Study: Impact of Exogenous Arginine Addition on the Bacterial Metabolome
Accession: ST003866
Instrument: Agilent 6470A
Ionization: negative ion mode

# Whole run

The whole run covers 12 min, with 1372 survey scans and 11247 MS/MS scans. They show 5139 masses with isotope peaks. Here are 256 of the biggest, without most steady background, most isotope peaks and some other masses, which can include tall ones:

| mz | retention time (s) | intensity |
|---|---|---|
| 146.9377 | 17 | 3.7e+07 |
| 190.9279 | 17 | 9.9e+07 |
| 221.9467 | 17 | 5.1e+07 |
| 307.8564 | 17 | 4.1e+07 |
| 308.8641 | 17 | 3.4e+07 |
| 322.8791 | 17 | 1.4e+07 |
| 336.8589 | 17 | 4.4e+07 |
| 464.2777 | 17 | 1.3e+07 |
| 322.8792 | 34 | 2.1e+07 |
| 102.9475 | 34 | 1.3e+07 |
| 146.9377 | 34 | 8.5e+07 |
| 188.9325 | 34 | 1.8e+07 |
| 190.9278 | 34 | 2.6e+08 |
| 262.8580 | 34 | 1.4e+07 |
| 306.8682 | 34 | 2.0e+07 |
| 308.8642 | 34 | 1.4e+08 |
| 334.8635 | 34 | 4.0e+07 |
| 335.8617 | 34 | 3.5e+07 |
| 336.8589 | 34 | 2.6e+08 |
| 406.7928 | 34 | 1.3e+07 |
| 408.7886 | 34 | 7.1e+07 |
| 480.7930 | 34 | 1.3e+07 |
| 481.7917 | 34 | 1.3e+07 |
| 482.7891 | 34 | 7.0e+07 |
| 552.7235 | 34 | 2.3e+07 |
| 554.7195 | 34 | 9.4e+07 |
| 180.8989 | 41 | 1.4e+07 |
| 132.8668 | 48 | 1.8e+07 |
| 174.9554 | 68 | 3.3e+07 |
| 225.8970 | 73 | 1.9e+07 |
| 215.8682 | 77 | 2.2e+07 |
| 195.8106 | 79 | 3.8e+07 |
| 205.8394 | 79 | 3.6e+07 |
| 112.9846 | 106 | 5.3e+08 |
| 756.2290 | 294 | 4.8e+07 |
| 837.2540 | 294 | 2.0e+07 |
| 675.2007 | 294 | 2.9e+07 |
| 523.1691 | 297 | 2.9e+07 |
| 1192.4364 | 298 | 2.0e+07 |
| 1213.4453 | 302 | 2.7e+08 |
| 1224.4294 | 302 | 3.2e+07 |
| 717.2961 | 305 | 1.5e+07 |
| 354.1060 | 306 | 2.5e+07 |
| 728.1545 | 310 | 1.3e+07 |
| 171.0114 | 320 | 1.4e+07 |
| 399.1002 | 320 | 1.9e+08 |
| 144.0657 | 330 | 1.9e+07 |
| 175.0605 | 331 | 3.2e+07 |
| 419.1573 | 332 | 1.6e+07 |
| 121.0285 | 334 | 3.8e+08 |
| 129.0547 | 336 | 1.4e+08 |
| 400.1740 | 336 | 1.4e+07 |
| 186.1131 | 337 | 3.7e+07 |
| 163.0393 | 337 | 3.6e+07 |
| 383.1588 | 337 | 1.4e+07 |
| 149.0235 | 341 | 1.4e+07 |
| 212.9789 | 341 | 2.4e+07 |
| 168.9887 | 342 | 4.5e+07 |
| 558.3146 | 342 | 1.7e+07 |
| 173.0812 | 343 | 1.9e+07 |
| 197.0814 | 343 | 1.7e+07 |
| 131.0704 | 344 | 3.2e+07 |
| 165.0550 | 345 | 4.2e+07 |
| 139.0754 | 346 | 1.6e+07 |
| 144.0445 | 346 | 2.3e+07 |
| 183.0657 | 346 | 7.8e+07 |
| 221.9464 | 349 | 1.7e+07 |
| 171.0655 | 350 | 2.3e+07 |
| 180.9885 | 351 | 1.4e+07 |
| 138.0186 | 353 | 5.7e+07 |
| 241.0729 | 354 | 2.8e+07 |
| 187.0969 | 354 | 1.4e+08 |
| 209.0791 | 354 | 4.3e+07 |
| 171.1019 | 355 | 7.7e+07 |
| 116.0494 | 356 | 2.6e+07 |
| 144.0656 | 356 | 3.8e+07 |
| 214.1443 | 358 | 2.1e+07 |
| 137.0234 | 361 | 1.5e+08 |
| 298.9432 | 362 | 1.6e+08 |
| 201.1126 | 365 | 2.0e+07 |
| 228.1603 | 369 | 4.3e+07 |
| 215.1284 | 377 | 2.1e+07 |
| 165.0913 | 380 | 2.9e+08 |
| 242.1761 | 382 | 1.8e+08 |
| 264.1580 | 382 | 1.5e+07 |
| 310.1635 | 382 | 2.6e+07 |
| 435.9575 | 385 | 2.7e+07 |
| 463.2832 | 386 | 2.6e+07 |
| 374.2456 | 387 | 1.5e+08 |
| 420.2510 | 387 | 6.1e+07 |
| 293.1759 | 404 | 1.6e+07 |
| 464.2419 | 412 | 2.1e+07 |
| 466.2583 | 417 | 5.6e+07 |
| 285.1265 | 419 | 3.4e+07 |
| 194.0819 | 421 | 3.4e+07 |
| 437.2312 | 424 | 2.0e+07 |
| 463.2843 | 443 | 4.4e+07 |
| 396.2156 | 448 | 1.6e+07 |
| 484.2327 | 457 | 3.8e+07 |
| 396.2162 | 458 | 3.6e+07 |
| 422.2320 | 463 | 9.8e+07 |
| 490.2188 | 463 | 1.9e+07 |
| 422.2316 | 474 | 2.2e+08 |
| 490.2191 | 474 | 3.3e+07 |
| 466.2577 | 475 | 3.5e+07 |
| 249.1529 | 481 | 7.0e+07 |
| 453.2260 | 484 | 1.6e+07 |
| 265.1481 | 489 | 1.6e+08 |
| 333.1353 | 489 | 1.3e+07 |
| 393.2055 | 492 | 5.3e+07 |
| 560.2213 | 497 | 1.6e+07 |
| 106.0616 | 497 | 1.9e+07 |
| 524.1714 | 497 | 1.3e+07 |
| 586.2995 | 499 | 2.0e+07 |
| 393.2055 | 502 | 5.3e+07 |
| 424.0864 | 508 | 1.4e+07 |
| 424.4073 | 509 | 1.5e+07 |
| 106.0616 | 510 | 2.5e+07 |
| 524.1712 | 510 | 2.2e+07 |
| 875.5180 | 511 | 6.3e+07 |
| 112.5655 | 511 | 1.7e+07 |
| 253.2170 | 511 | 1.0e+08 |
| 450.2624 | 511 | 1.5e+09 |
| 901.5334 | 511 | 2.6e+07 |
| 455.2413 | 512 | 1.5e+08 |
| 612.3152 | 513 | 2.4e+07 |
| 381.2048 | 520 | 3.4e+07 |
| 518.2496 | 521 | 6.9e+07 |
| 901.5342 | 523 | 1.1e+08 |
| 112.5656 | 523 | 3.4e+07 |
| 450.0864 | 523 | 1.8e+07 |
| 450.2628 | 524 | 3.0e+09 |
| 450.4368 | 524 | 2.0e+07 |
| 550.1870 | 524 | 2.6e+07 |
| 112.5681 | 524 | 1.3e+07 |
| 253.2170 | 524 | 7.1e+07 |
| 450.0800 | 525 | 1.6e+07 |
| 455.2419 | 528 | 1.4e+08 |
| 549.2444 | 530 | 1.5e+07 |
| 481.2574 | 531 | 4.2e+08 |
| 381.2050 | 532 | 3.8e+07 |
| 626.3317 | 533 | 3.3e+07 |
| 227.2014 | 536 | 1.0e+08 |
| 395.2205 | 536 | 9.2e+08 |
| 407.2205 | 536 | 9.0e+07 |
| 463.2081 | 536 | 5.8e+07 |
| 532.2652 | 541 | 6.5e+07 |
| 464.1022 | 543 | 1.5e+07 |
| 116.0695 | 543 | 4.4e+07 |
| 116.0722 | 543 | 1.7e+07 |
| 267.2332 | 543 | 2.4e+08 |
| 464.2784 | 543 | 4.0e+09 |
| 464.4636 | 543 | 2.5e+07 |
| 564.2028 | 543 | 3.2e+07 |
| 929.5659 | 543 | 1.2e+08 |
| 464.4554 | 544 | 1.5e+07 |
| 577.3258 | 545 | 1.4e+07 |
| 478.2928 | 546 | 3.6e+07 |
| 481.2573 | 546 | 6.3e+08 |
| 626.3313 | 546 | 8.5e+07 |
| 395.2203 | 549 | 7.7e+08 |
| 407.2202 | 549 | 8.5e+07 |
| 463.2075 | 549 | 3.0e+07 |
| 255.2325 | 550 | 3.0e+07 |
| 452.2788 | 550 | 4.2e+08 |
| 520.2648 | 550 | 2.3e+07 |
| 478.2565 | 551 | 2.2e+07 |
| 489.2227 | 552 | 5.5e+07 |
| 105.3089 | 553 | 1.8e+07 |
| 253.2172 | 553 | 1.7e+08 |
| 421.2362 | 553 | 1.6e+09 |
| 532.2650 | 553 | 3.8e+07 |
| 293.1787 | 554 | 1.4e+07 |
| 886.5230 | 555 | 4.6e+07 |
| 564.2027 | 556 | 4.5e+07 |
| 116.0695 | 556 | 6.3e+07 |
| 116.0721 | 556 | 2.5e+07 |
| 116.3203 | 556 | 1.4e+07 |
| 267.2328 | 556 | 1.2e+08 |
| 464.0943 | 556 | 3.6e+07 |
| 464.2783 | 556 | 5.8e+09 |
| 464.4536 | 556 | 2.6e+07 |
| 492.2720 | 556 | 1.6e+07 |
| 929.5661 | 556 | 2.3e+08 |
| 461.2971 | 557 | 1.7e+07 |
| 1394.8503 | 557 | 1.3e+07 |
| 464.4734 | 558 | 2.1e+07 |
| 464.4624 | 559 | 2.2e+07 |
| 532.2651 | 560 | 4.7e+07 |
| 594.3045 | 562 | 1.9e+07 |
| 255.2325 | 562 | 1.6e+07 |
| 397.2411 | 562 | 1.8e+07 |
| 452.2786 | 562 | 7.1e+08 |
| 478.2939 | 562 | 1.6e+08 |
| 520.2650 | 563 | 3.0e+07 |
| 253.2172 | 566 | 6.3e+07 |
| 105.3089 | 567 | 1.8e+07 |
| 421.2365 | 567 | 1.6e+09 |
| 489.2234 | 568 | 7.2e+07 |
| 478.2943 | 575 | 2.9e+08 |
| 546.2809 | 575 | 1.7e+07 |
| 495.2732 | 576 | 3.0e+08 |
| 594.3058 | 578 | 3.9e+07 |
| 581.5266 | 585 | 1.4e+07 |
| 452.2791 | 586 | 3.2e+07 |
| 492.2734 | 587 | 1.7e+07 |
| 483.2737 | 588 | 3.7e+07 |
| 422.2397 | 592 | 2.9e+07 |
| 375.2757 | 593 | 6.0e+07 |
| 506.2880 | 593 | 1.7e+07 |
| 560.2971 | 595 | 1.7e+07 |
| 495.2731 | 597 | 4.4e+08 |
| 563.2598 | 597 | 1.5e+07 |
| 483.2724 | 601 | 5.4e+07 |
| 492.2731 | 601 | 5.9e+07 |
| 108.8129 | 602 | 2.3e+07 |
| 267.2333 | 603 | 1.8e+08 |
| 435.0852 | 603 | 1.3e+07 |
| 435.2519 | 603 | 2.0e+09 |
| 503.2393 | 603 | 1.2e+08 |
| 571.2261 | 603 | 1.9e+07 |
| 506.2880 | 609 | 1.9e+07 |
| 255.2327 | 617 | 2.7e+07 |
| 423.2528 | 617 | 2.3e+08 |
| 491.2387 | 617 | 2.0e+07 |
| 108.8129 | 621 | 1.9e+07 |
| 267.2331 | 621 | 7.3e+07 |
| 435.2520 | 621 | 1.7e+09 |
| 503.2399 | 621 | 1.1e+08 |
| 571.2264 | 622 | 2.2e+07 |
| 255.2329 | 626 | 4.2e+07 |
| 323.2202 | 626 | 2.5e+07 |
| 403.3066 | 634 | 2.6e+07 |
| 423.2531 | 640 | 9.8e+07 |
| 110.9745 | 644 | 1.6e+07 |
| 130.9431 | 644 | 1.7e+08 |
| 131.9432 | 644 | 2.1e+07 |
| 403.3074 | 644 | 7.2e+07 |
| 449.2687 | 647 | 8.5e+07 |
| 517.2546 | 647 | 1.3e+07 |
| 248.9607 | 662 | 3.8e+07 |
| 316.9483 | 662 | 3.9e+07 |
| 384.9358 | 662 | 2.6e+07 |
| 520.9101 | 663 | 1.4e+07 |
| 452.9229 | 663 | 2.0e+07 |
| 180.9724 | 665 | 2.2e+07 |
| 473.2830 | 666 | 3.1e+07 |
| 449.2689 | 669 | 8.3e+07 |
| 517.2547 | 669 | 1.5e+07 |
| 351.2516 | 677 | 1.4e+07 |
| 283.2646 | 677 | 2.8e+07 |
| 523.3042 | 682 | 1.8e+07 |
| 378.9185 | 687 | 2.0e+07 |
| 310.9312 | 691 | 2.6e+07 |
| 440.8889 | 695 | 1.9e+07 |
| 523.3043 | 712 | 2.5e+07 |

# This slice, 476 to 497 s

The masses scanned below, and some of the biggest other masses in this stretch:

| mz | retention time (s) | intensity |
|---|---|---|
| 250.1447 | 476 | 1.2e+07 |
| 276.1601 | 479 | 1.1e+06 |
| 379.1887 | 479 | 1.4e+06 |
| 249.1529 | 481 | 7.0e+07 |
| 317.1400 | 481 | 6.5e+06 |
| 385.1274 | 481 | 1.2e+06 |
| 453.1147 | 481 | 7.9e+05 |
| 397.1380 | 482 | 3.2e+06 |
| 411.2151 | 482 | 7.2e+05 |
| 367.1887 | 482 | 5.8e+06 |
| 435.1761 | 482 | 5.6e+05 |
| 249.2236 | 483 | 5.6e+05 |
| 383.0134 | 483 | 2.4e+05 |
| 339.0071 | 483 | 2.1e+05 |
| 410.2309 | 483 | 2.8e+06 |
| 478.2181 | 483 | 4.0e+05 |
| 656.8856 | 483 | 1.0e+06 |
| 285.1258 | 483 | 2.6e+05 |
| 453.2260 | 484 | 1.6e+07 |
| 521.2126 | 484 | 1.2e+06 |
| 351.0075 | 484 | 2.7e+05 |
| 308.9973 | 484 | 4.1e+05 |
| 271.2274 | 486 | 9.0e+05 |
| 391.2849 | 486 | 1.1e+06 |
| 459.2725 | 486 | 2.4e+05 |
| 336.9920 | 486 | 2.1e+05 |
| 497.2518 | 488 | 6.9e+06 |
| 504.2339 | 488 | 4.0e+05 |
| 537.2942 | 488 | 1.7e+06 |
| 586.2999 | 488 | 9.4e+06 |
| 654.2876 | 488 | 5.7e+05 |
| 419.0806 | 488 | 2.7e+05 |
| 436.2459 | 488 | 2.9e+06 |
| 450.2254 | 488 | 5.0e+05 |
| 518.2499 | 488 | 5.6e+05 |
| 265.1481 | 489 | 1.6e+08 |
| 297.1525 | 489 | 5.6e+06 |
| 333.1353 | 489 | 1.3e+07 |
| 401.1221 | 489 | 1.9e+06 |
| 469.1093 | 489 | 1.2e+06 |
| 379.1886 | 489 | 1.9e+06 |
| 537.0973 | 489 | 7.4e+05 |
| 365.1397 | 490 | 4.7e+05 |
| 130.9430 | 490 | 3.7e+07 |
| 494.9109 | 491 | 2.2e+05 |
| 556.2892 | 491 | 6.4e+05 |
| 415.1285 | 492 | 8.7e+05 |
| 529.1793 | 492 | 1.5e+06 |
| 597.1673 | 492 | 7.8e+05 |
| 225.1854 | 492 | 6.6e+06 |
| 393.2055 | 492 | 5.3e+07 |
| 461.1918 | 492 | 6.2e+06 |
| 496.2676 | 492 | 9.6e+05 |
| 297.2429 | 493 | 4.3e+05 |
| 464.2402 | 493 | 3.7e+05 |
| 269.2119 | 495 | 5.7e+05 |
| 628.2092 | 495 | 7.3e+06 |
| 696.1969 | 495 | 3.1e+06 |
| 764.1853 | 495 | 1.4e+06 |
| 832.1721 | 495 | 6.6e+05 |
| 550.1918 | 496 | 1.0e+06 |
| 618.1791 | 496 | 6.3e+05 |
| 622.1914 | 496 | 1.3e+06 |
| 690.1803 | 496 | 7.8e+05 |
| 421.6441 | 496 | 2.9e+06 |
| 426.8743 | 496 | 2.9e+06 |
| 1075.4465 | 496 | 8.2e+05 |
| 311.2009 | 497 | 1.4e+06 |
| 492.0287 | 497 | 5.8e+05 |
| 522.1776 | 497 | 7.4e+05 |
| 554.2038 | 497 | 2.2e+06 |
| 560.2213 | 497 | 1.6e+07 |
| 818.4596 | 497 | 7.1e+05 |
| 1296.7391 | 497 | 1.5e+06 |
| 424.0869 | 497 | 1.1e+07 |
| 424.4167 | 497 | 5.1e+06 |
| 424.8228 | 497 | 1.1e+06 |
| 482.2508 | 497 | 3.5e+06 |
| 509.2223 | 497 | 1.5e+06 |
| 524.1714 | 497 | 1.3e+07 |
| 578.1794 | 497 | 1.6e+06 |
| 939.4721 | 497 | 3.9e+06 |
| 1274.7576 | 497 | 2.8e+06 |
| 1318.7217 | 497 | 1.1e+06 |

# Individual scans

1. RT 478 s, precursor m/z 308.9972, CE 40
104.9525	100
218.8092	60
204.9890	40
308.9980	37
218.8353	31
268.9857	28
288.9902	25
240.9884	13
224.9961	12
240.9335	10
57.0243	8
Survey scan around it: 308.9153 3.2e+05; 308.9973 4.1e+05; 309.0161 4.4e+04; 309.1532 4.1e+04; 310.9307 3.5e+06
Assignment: Tentative composition C12H3F6O3-. Some main peaks are unassigned, so the spectrum may be mixed. The spectrum may be mixed.

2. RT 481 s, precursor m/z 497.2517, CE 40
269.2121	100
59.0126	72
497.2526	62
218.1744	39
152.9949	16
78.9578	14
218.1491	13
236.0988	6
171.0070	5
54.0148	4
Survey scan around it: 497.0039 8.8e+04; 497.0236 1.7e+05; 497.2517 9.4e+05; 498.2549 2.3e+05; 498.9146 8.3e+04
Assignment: Candidate ion formulas, none certain: C23H38N4O6P- 0.53. Top candidate: [M-H]- of C23H39N4O6P. If C23H38N4O6P-: assigned ions: 218.1744 C11H24NO3-, 218.1491 C9H20N3O3-, 152.9949 C3H6O5P-, 78.9578 O3P-, 59.0126 C2H3O2-. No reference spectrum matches.

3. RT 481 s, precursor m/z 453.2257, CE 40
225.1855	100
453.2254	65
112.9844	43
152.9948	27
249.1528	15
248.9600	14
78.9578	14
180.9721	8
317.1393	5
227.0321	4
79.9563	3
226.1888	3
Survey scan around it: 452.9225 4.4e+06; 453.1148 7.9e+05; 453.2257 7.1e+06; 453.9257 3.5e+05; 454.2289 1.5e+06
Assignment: Fragments are those of a lysophosphatidylglycerol. Mass fits LPG 14:1, C20H39O9P, as [M-H]-.
Peak assignments: 78.9578 O3P-; 152.9948 C3H6O5P-; 225.1855 C14H25O2-; 317.1393 C18H21O5-; 453.2254 precursor

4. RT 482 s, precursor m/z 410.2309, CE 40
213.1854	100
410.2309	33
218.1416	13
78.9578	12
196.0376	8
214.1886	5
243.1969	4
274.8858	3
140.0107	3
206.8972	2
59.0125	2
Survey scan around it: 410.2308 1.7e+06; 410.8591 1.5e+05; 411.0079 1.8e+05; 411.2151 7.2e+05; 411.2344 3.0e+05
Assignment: LPE 13:0, C18H38NO7P, [M-H]-; lysophosphatidylethanolamine by its class-specific fragments.
Peak assignments: 78.9578 O3P-; 196.0376 C5H11NO5P-; 213.1854 C13H25O2-; 410.2309 precursor

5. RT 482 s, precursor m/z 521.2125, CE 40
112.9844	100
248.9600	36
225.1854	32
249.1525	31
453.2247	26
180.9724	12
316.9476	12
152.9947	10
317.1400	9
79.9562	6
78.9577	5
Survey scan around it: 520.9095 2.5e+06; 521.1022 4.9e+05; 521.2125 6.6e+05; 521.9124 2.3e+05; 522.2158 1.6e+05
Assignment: Comes out with scan 3, and together they fit one molecule, C20H39O9P, as [M-H]- there and [M-H+HCOONa]- here. Probably LPG 14:1, C20H39O9P, as [M-H+HCOONa]-. Another ion of the same compound would help confirm this. Estimated probability 0.71. The spectrum may be mixed.
Peak assignments: 78.9577 O3P-; 112.9844 C2H2NaO4-; 225.1854 C14H25O2-; 453.2247 C20H38O9P- (CHNaO2 lost)

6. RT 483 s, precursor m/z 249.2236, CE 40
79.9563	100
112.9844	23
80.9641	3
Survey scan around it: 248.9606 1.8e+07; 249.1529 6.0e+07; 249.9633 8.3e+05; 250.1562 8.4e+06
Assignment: Tentative composition C17H29O-. Another ion of the same compound would help confirm this. The spectrum may be mixed.

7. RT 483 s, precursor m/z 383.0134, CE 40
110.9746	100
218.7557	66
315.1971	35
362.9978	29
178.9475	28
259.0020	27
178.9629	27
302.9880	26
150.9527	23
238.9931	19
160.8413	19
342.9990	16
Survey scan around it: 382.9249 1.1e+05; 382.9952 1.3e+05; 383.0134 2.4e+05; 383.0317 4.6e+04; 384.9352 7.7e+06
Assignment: Reads as inorganic or metal-containing ion. A better scan would help confirm this. Estimated probability 0.78. The spectrum may be mixed.

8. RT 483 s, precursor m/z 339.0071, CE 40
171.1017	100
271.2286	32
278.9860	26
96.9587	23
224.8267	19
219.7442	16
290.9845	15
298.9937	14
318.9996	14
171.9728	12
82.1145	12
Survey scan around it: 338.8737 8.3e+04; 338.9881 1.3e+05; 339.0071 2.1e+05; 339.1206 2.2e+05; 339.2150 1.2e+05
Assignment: No confident formula. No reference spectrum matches. The spectrum may be mixed.

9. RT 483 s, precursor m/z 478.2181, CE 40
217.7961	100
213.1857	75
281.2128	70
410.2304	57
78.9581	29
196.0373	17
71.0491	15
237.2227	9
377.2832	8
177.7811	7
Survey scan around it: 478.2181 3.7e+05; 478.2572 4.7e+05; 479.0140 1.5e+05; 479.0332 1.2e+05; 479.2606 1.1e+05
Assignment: Appears at about the same time as scan 4, and together they fit one molecule, C18H38NO7P, as [M-H]- there and [M-H+HCOONa]- here. So this ion is probably C19H38NNaO9P-.
Peak assignments: 71.0491 C4H7O-; 78.9581 O3P-; 213.1857 C13H25O2-; 410.2304 C18H37NO7P- (CHNaO2 lost)

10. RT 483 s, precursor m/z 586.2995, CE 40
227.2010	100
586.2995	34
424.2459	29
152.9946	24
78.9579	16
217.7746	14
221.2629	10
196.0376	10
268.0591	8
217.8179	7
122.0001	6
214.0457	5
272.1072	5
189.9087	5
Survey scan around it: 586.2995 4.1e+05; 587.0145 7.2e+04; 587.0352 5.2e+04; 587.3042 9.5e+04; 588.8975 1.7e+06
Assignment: Tentative composition C25H49NO12P-. Estimated probability 0.62. Class: Glycerophospholipids.
Peak assignments: 78.9579 O3P-; 122.0001 C2H5NO3P-; 152.9946 C3H6O5P-; 196.0376 C5H11NO5P-; 227.2010 C14H27O2-; 268.0591 C15H10NO4-; 272.1072 C19H14NO-; 424.2459 C19H39NO7P-; 586.2995 precursor
Candidates for C25H50NO12P [M-H]-, with the chance of each: CCCCCCCCCCCCCC(=O)OCC(O)COP(=O)(O)OCCNCC1(O)OCC(O)C(O)C1O (in silico) (10%); something else (90%)

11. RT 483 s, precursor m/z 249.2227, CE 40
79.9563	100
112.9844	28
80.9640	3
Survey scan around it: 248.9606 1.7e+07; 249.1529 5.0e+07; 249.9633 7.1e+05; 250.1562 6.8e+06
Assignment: Tentative composition C17H29O-. Another ion of the same compound would help confirm this. The spectrum may be mixed.

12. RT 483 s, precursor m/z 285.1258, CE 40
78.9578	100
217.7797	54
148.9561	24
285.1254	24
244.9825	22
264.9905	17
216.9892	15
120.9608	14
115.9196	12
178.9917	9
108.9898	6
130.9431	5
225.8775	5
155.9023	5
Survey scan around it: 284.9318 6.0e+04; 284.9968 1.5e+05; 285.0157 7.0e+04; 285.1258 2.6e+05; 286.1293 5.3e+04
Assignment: Tentative composition C14H22O4P-. Some main peaks are unassigned, so the spectrum may be mixed. The spectrum may be mixed.

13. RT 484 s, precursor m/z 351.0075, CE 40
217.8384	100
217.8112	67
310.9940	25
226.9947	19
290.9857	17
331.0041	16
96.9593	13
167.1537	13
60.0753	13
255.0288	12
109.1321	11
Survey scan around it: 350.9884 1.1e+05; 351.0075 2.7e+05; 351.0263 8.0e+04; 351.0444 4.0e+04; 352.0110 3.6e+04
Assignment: Mass differences fit C2H4O2 to 290.9857. No confident formula. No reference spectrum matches.

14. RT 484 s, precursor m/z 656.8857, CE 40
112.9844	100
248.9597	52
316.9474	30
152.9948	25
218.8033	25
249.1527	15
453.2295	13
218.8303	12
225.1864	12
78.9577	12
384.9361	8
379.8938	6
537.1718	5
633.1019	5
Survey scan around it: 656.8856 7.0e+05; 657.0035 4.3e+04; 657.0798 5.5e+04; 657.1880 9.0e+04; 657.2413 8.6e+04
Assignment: Reads as inorganic or metal-containing ion. Estimated probability 0.80.

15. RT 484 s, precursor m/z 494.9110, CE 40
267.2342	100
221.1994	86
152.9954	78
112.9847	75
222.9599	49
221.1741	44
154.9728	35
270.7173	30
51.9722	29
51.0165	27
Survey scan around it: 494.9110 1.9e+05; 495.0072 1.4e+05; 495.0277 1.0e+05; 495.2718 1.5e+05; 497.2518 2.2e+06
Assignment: Reads as inorganic or metal-containing ion. A better scan would help confirm this. Estimated probability 0.78. The spectrum may be mixed.

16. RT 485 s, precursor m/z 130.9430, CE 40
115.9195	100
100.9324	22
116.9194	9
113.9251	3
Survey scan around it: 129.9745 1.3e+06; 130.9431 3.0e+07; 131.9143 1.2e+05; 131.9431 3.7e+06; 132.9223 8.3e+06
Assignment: Reads as inorganic or metal-containing ion. Estimated probability 0.80.

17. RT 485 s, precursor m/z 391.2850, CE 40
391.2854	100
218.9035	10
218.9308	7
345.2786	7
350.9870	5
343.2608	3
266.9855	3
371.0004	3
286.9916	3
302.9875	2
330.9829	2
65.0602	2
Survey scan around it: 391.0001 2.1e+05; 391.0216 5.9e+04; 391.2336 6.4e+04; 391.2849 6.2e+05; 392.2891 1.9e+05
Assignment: Ion formula C24H39O4-; adduct and structure open.

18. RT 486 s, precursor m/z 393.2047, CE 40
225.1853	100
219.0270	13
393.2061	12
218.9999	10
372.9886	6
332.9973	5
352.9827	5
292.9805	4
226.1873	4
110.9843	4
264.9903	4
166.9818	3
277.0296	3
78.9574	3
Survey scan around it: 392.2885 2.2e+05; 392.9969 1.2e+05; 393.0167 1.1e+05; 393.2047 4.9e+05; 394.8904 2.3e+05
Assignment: Tentative composition C18H34O7P-. Another ion of the same compound would help confirm this. Estimated probability 0.80.
Peak assignments: 225.1853 C14H25O2-; 393.2061 precursor

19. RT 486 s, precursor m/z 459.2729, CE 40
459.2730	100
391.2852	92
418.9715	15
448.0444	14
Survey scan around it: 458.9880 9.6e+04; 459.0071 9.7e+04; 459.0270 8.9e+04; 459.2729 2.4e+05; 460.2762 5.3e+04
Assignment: [M-H+HCOONa]- of C24H40O4; a weak lead is ChenoDeoxyCholic acid, CC(CCC(=O)O)C1CCC2C3C(O)CC4CC(O)CCC4(C)C3CCC12C or something close to it. Another ion of the same compound would help confirm this. Estimated probability 0.56. The spectrum may be mixed.
Peak assignments: 391.2852 C24H39O4- (CHNaO2 lost); 459.2730 precursor

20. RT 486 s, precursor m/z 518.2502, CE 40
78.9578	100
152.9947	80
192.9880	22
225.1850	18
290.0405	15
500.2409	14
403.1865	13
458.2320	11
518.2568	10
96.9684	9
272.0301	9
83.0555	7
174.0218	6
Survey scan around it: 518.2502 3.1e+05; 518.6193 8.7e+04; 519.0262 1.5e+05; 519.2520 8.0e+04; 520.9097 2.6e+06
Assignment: Tentatively the lipid LPS 16:0 (C22H44NO9P, [M+Na-2H]-). Another ion of the same compound would help confirm this. Estimated probability 0.66.
Peak assignments: 78.9578 O3P-; 96.9684 H2O4P-; 192.9880 C3H7NaO6P-; 225.1850 C14H25O2-; 290.0405 C8H14NNaO7P-

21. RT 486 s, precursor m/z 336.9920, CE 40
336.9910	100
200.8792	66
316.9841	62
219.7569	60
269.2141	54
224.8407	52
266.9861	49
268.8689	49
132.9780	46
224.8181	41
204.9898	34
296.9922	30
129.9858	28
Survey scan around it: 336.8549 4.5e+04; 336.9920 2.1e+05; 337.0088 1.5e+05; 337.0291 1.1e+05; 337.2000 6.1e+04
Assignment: Reads as inorganic or metal-containing ion. Estimated probability 0.65. The spectrum may be mixed.

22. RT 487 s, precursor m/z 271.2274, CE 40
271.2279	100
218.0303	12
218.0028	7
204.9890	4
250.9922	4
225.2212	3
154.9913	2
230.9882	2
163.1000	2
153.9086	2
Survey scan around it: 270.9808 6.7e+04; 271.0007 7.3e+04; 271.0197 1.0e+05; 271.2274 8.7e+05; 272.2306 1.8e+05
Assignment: Tentative composition C16H31O3-.

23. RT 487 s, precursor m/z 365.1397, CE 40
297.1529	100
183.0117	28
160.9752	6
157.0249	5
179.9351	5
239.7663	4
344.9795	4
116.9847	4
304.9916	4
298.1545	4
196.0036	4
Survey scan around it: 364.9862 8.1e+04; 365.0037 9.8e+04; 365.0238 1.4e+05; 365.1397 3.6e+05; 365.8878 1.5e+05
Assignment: Tentative composition C17H26NaO5S-. Another ion of the same compound would help confirm this. Estimated probability 0.82. The spectrum may be mixed.
Peak assignments: 183.0117 C8H7O3S-; 297.1529 C16H25O3S- (CHNaO2 lost)

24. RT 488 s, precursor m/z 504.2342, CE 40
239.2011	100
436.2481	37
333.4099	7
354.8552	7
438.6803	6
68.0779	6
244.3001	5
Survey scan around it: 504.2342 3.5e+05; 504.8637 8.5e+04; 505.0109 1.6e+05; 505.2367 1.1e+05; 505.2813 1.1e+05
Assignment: Tentatively the lipid LPE 15:1 (C20H40NO7P, [M-H+HCOONa]-). Another ion of the same compound would help confirm this. Estimated probability 0.52.
Peak assignments: 239.2011 C15H27O2-

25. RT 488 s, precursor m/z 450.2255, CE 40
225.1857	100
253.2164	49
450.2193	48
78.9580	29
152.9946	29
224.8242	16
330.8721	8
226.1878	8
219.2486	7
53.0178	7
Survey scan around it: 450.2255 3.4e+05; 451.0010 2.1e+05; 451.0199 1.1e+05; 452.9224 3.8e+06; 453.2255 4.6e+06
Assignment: Tentative composition C20H37NO8P-. Estimated probability 0.52.
Peak assignments: 78.9580 O3P-; 152.9946 C3H6O5P-; 225.1857 C14H25O2-; 253.2164 C16H29O2-; 450.2193 precursor
Candidates for C20H38NO8P [M-H]-, with the chance of each: CCCC=CCCCCCCCC(=O)NCCOP(=O)(O)OCC(O)COC(C)=O (27%); CCCC=CCCCCCCCC(=O)OCC(O)COP(=O)(O)OCCNC(C)=O (4%); something else (69%)

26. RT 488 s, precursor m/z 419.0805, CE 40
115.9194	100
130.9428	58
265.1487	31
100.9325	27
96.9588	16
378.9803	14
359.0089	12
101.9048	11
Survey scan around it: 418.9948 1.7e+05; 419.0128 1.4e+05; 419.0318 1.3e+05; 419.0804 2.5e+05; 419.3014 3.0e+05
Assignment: Reads as inorganic or metal-containing ion. Estimated probability 0.80. The spectrum may be mixed.

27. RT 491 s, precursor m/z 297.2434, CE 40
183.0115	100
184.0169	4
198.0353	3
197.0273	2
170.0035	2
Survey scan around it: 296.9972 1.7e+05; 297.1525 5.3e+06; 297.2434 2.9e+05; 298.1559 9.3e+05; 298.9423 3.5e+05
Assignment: Ion C18H33O3-, likely [M-H]- of C18H34O3; structure open. The spectrum may be mixed.

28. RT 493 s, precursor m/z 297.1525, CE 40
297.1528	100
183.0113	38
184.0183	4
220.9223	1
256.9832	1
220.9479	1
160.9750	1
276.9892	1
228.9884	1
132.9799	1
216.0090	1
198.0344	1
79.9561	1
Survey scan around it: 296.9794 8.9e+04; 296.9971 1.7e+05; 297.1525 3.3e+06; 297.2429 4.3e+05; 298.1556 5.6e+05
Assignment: Ion C16H25O3S-, likely [M-H]- of C16H26O3S; structure open. Estimated probability 0.98. Class: Benzene and substituted derivatives.
Peak assignments: 183.0113 C8H7O3S-; 297.1528 precursor
Candidates for C16H26O3S [M-H]-, with the chance of each: 4-decan-3-ylbenzenesulfonic acid, CCCCCCCC(CC)c1ccc(S(=O)(=O)O)cc1 (18%); 4-decan-2-ylbenzenesulfonic acid, CCCCCCCCC(C)c1ccc(S(=O)(=O)O)cc1 (7%); 4-decylbenzenesulfonic acid, CCCCCCCCCCc1ccc(S(=O)(=O)O)cc1 (5%); 4-decan-5-ylbenzenesulfonic acid, CCCCCC(CCCC)c1ccc(S(=O)(=O)O)cc1 (4%); C10-LAS, CCCCCCC(CCC)c1ccc(S(=O)(=O)O)cc1 (4%); something else (62%)

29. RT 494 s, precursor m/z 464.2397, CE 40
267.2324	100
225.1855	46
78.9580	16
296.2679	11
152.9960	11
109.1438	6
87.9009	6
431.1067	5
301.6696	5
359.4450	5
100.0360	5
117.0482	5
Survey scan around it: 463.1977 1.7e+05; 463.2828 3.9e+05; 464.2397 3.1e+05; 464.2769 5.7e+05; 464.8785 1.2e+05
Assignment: Tentative composition C21H39NO8P-. Another ion of the same compound would help confirm this. Estimated probability 0.50. The spectrum may be mixed.
Peak assignments: 78.9580 O3P-; 225.1855 C14H25O2-; 267.2324 C17H31O2-

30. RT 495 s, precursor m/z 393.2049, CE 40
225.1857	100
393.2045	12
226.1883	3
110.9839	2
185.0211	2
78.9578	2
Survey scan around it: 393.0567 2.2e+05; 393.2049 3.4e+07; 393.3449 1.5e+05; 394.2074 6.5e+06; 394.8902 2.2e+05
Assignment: Ion C18H34O7P-, likely [M-H]- of C18H35O7P; structure open. Estimated probability 0.82. Class: Glycerophospholipids.
Peak assignments: 225.1857 C14H25O2-; 393.2045 precursor
Candidates for C18H35O7P [M-H]-, with the chance of each: CCCCC=CCCCCCCCC(=O)OCC(O)COP(=O)(O)OC (in silico) (11%); CCCCC=CCCCCCCCC(=O)OC(CO)COP(=O)(O)OC (in silico) (7%); something else (82%)

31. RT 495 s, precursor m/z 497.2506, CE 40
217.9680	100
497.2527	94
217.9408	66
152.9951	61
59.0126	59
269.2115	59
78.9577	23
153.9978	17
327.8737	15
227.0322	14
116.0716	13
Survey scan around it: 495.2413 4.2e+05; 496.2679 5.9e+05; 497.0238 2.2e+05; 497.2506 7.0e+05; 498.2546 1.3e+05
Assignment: No confident formula. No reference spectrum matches.

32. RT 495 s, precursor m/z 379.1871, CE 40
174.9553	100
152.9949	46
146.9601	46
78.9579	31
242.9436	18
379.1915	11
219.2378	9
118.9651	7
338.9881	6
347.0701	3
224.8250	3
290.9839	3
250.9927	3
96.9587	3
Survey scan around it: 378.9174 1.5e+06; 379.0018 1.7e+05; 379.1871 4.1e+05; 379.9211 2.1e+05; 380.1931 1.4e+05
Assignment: Ion formula C17H32O7P-; adduct and structure open. Some main peaks are unassigned, so the spectrum may be mixed. The spectrum may be mixed.

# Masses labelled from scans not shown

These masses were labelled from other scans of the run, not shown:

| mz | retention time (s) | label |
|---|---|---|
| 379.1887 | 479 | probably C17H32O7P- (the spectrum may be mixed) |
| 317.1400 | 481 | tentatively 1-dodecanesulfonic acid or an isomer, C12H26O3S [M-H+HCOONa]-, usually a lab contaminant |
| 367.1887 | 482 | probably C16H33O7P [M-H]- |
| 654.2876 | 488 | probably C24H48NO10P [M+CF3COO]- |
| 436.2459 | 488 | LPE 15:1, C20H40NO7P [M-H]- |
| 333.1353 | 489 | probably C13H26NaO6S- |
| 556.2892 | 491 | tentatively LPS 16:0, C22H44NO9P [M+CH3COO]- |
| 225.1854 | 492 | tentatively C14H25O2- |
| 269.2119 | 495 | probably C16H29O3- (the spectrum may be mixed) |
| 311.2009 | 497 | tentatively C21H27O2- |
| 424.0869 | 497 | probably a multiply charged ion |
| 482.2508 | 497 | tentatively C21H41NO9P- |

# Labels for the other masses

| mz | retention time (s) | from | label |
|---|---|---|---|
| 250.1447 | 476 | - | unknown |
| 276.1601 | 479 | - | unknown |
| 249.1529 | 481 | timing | probably [M-H]- of the molecule that gives 317.1400 (tentatively 1-dodecanesulfonic acid or an isomer), usually a lab contaminant |
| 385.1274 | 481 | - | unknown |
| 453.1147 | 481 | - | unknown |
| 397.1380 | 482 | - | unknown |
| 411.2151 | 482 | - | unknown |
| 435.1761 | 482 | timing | probably [M-H+HCOONa]- of the molecule that gives 367.1887 (C16H33O7P) |
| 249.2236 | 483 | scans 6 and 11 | tentatively C17H29O- (the spectrum may be mixed) |
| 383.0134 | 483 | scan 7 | probably an inorganic or metal-containing ion |
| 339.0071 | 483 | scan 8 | unknown |
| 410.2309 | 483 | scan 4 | LPE 13:0, C18H38NO7P [M-H]- |
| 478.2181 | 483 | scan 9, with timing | probably [M-H+HCOONa]- of the molecule that gives 410.2309 (LPE 13:0) |
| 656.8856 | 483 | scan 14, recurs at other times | probably an inorganic or metal-containing ion (perhaps background, or a peak's tail) |
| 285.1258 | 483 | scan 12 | tentatively C14H22O4P- (the spectrum may be mixed) |
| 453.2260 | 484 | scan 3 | LPG 14:1, C20H39O9P [M-H]- |
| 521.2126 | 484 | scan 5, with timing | probably [M-H+HCOONa]- of the molecule that gives 453.2260 (LPG 14:1) |
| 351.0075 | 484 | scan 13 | unknown |
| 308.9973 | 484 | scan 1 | tentatively C12H3F6O3- (the spectrum may be mixed) |
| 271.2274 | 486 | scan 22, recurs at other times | tentatively C16H31O3- (perhaps background, or a peak's tail) |
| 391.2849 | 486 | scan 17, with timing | probably [M-H]- of the molecule that gives 459.2725 (tentatively ChenoDeoxyCholic acid or an isomer) |
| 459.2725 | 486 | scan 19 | tentatively ChenoDeoxyCholic acid or an isomer, C24H40O4 [M-H+HCOONa]- (the spectrum may be mixed) |
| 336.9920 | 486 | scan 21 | probably an inorganic or metal-containing ion |
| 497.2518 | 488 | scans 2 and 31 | unknown |
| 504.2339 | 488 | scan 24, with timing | probably [M-H+HCOONa]- of the molecule that gives 436.2459 (LPE 15:1) |
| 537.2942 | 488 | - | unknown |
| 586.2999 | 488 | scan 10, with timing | probably [M+HCOO]- of the molecule that gives 654.2876 (C24H48NO10P) |
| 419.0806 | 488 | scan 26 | probably an inorganic or metal-containing ion |
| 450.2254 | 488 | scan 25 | tentatively C20H37NO8P- |
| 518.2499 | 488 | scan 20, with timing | tentatively LPS 16:0, C22H44NO9P [M+Na-2H]-, though it may just be [M-H+CH3COONa]- of the molecule that gives 436.2459 (LPE 15:1) |
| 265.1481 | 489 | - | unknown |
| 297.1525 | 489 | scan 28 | probably C16H26O3S [M-H]- |
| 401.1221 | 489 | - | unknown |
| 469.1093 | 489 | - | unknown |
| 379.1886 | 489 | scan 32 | probably C17H32O7P- (the spectrum may be mixed) |
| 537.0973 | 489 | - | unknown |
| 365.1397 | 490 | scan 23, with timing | probably [M-H+HCOONa]- of the molecule that gives 297.1525 (C16H26O3S) |
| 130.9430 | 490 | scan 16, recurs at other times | probably an inorganic or metal-containing ion (perhaps background, or a peak's tail) |
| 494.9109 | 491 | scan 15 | probably an inorganic or metal-containing ion |
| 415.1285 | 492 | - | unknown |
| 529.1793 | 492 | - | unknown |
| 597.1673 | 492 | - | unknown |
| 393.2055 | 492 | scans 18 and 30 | probably C18H35O7P [M-H]- |
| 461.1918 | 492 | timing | probably [M-H+HCOONa]- of the molecule that gives 393.2055 (C18H35O7P) |
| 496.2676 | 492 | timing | probably [M-H]- of the molecule that gives 556.2892 (tentatively LPS 16:0) |
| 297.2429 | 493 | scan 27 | probably C18H34O3 [M-H]- (the spectrum may be mixed) |
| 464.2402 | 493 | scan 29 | tentatively C21H39NO8P- (the spectrum may be mixed) |
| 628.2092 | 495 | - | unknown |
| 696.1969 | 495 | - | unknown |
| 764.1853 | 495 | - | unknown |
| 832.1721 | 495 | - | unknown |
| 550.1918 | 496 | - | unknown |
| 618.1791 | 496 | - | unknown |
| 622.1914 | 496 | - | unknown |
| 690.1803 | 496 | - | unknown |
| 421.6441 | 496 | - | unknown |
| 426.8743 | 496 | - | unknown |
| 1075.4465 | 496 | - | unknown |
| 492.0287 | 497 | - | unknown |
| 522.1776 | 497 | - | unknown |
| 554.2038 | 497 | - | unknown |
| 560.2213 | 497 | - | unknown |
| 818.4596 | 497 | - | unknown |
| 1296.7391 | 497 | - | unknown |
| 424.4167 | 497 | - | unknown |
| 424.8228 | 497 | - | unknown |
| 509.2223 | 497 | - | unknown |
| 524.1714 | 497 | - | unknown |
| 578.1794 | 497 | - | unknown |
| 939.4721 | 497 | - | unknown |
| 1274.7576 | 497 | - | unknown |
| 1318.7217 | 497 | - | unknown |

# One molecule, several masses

- At 481 s, 2 masses probably come from one molecule, tentatively 1-dodecanesulfonic acid or an isomer (C12H26O3S), usually a lab contaminant: 317.1400 [M-H+HCOONa]- and 249.1529 [M-H]-.
- At 482 s, 2 masses probably come from one molecule, C16H33O7P: 367.1887 [M-H]- and 435.1761 [M-H+HCOONa]-.
- At 483 s, 2 masses probably come from one molecule, LPE 13:0 (C18H38NO7P): 410.2309 [M-H]- and 478.2181 [M-H+HCOONa]-.
- At 484 s, 2 masses probably come from one molecule, LPG 14:1 (C20H39O9P): 453.2260 [M-H]- and 521.2126 [M-H+HCOONa]-.
- At 486 s, 2 masses probably come from one molecule, tentatively ChenoDeoxyCholic acid or an isomer (C24H40O4): 459.2725 [M-H+HCOONa]- and 391.2849 [M-H]-.
- At 488 s, 2 masses probably come from one molecule, C24H48NO10P: 654.2876 [M+CF3COO]- and 586.2999 [M+HCOO]-.
- At 488 s, 2 masses probably come from one molecule, LPE 15:1 (C20H40NO7P): 436.2459 [M-H]- and 504.2339 [M-H+HCOONa]-.
- At 489 s, 2 masses probably come from one molecule, C16H26O3S: 297.1525 [M-H]- and 365.1397 [M-H+HCOONa]-.
- At 491 s, 2 masses probably come from one molecule, tentatively LPS 16:0 (C22H44NO9P): 556.2892 [M+CH3COO]- and 496.2676 [M-H]-.
- At 492 s, 2 masses probably come from one molecule, C18H35O7P: 393.2055 [M-H]- and 461.1918 [M-H+HCOONa]-.